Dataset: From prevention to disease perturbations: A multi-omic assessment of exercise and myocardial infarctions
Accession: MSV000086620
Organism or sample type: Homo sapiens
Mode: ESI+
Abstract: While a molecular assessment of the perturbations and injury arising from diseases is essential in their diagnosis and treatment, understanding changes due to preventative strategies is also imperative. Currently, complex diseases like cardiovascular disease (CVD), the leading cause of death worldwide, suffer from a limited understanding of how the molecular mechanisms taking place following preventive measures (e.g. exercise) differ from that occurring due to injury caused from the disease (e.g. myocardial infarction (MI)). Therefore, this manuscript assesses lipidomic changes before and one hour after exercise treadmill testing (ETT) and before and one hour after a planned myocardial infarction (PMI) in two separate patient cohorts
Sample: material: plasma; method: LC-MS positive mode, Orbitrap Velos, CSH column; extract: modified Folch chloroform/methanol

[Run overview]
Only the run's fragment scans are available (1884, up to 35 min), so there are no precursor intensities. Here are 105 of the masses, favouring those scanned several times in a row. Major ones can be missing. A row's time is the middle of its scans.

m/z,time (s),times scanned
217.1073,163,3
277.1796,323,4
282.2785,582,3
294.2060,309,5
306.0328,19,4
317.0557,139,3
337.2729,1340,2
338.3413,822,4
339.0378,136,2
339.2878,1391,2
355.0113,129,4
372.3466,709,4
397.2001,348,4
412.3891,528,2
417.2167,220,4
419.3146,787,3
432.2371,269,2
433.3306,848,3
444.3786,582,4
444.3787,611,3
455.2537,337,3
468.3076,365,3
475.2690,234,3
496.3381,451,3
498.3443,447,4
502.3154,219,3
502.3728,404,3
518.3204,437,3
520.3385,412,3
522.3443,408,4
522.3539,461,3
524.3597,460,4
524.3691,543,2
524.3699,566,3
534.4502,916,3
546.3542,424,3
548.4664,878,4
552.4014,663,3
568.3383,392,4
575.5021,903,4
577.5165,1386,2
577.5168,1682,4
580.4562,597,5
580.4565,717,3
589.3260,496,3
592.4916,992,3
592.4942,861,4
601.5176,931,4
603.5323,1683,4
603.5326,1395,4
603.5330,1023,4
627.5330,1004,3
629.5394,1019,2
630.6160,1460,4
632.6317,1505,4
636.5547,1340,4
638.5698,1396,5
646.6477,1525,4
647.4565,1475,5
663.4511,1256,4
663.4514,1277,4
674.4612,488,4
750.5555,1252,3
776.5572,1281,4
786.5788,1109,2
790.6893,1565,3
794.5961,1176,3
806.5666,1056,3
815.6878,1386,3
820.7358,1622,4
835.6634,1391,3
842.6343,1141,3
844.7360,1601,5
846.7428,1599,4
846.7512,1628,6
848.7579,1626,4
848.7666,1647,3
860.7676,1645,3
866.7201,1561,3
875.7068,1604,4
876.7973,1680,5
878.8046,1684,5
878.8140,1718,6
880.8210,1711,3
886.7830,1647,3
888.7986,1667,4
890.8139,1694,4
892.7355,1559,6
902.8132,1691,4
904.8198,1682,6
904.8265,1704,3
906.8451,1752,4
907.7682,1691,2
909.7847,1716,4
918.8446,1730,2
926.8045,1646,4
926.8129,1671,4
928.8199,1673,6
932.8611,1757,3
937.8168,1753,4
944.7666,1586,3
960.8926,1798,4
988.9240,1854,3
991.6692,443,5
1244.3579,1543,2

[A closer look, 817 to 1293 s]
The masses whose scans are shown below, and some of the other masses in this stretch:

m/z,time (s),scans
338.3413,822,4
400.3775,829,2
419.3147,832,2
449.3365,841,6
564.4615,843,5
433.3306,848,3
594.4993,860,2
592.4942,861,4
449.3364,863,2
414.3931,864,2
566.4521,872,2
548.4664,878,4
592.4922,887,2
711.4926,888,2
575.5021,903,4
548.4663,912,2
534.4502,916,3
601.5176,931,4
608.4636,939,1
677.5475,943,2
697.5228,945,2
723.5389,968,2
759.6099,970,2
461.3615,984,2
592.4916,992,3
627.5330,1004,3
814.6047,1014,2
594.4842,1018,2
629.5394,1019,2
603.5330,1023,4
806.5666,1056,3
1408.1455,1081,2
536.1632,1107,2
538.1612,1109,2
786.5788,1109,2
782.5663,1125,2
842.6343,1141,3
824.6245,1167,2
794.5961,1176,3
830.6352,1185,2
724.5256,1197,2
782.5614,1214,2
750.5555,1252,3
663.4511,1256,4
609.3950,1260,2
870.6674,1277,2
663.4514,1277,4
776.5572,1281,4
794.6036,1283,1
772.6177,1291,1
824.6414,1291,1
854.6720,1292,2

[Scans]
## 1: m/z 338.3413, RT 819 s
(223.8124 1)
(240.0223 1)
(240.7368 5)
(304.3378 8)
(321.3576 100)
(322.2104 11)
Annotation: Ion formula C22H44NO+; adduct and structure open. This scan alone may not settle the call. Much of the strong signal is not assigned to this ion.

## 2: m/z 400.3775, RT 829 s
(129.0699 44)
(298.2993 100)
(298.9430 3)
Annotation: Ion formula C24H50NO3+; adduct and structure open. This scan alone may not settle the call. Much of the strong signal is not assigned to this ion.

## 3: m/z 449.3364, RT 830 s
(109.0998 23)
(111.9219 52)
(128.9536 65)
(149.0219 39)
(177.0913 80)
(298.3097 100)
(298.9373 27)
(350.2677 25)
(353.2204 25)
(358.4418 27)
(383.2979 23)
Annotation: Tentative composition C26H45N2O4+.

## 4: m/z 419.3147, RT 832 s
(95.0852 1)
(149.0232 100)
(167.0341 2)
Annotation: Tentatively Octyl decyl phthalate, CCCCCCCCCCOC(=O)c1ccccc1C(=O)OCCCCCCCC or a related isomer (C26H42O4, [M+H]+). Confidence 0.51. Class: Benzene and substituted derivatives.
Annotated peaks: 149.0232: C8H5O3+

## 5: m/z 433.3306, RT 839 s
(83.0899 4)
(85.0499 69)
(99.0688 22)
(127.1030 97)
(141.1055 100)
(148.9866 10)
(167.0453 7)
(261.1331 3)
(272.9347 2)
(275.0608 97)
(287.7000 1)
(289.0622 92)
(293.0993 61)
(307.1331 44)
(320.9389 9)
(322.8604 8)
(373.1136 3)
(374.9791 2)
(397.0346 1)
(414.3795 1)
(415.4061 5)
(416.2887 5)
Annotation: Tentative composition C27H45O4+. This scan alone may not settle the call. Much of the strong signal is not assigned to this ion.

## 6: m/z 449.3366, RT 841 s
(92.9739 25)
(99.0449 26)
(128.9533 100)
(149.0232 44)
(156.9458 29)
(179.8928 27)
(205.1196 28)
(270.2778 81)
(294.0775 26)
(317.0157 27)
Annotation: Tentative composition C26H45N2O4+. This scan alone may not settle the call.

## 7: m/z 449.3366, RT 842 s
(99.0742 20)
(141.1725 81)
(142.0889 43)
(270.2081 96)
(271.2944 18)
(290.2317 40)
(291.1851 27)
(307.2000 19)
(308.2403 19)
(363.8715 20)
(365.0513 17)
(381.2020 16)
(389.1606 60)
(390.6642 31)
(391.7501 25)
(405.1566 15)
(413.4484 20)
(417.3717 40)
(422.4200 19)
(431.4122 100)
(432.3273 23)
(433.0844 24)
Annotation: Tentative composition C26H45N2O4+. This scan alone may not settle the call. Much of the strong signal is not assigned to this ion.

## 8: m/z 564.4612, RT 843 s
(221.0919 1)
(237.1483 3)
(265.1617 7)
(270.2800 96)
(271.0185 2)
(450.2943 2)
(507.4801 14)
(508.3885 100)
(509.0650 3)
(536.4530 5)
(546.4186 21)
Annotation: Tentative formulas, best first: C34H62NO5+, score 0.15. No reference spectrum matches.

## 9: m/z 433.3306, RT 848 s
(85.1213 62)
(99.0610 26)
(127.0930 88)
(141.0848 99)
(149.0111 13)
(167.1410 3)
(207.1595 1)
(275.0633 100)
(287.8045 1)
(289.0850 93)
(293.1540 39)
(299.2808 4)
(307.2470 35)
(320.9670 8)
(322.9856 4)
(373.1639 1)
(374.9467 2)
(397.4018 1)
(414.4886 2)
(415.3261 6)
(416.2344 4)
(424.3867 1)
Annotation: Tentative composition C27H45O4+. This scan alone may not settle the call. Much of the strong signal is not assigned to this ion.

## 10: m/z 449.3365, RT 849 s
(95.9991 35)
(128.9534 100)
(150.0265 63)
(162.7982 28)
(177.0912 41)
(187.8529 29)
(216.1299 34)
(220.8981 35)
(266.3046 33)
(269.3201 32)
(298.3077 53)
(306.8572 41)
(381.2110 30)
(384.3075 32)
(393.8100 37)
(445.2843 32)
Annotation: Tentative composition C26H45N2O4+. This scan alone may not settle the call.

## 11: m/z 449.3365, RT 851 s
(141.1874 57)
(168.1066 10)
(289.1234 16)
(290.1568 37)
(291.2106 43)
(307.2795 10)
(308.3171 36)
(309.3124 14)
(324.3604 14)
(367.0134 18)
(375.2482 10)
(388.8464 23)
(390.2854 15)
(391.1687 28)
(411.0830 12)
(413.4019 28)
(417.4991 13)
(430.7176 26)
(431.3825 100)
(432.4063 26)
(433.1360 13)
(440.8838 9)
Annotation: Tentative composition C26H45N2O4+. This scan alone may not settle the call. Much of the strong signal is not assigned to this ion.

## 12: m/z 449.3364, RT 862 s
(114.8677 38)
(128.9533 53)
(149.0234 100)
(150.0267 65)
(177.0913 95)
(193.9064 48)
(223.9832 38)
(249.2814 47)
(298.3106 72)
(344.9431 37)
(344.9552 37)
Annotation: Tentative composition C26H45N2O4+.

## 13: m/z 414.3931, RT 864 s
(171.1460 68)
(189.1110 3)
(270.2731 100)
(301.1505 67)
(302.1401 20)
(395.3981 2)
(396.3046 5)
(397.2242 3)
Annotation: Tentative composition C25H52NO3+.

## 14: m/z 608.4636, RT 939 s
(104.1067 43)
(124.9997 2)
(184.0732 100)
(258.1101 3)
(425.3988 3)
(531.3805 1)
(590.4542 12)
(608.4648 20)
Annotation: LPC 24:0, C32H66NO7P, [M+H]+; lysophosphatidylcholine by its class-specific fragments.
Annotated peaks: 104.1067: C5H14NO+; 184.0732: C5H15NO4P+; 590.4542: C32H65NO6P+; 608.4648: precursor

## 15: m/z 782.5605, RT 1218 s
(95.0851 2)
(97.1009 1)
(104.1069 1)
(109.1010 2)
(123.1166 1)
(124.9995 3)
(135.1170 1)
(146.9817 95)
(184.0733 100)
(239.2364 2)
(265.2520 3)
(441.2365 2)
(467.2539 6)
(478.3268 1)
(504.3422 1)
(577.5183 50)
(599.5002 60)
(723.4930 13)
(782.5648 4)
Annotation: Ion formula C42H82NNaO8P+; adduct and structure open. Confidence 0.97.
Annotated peaks: 146.9817: C2H5NaO4P+; 467.2539: C23H41NaO6P+; 723.4930: C39H73NaO8P+; 782.5648: precursor

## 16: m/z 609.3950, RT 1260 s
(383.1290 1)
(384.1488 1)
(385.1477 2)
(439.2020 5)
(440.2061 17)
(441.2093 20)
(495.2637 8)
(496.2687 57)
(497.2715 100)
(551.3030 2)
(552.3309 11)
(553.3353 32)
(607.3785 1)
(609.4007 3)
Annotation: Tentative composition C38H56O4P+. The selected precursor is its M+2 isotope peak.

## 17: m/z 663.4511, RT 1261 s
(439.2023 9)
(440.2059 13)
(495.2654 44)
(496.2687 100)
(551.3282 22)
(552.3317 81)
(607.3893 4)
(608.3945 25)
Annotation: [M+H]+ of C42H63O4P, probably Tris(2,4-di-tert-butylphenyl)phosphate, CC(C)(C)c1ccc(OP(=O)(Oc2ccc(C(C)(C)C)cc2C(C)(C)C)Oc2ccc(C(C)(C)C)cc2C(C)(C)C)c(C(C)(C)C)c1.

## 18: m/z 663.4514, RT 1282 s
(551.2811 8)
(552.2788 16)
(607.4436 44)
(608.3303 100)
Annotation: Ion formula C42H64O4P+; adduct and structure open. This scan alone may not settle the call. Much of the strong signal is not assigned to this ion.

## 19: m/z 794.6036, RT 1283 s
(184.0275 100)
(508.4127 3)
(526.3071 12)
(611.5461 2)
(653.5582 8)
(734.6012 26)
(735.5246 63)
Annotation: Tentative composition C46H85NO7P+. This scan alone may not settle the call. Confidence 0.87.
Annotated peaks: 184.0275: C8H9O3P+•; 526.3071: C28H47O7P+•

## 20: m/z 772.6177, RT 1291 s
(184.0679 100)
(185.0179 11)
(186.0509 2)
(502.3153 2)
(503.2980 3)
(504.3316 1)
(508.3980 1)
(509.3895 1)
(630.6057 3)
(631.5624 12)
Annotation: Tentative composition C44H87NO7P+. Much of the strong signal is not assigned to this ion.

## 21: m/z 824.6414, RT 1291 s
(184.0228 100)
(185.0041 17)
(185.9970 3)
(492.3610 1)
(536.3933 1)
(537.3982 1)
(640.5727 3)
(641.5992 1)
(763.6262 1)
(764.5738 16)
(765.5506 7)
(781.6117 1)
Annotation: Tentative composition C48H89NO7P+. The selected precursor is its M+2 isotope peak.

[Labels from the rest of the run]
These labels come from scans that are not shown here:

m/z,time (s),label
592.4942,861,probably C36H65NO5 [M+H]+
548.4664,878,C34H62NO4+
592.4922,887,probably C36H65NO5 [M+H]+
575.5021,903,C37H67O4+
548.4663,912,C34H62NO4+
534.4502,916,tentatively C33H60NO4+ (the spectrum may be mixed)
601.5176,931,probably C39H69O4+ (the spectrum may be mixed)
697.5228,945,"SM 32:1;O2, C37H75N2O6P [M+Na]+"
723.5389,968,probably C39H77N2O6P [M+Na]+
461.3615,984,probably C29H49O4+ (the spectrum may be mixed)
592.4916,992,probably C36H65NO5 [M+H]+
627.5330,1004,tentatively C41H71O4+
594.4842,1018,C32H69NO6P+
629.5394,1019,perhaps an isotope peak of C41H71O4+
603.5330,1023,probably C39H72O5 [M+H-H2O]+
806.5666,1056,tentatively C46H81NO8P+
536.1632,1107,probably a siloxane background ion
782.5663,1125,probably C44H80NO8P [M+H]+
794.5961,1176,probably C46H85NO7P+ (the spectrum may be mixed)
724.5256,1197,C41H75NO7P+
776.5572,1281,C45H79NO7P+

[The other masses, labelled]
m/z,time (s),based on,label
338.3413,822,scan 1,probably C22H44NO+ (the spectrum may be mixed)
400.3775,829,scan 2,probably C24H50NO3+ (the spectrum may be mixed)
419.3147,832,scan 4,"tentatively Octyl decyl phthalate or an isomer, C26H42O4 [M+H]+, usually a lab contaminant"
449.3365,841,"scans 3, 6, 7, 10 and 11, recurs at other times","tentatively C26H45N2O4+ (perhaps background, or a peak's tail)"
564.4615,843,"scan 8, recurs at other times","unassigned (perhaps background, or a peak's tail)"
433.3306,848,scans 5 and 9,tentatively C27H45O4+ (the spectrum may be mixed)
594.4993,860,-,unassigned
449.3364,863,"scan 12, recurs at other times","tentatively C26H45N2O4+ (perhaps background, or a peak's tail)"
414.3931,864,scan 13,tentatively C25H52NO3+
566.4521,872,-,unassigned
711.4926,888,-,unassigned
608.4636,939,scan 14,"LPC 24:0, C32H66NO7P [M+H]+"
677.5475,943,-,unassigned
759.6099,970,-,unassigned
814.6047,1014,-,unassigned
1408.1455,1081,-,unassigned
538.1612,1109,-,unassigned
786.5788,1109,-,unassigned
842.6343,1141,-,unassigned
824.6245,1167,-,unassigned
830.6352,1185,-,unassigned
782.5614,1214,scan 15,C42H82NNaO8P+
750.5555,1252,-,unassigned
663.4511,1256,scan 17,"likely Tris(2,4-di-tert-butylphenyl)phosphate, C42H63O4P [M+H]+, usually a lab contaminant"
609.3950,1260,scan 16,perhaps an isotope peak of C38H56O4P+
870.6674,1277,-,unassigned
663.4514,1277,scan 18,probably C42H64O4P+ (the spectrum may be mixed)
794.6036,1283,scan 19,tentatively C46H85NO7P+
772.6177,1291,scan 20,tentatively C44H87NO7P+ (the spectrum may be mixed)
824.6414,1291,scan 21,perhaps an isotope peak of C48H89NO7P+
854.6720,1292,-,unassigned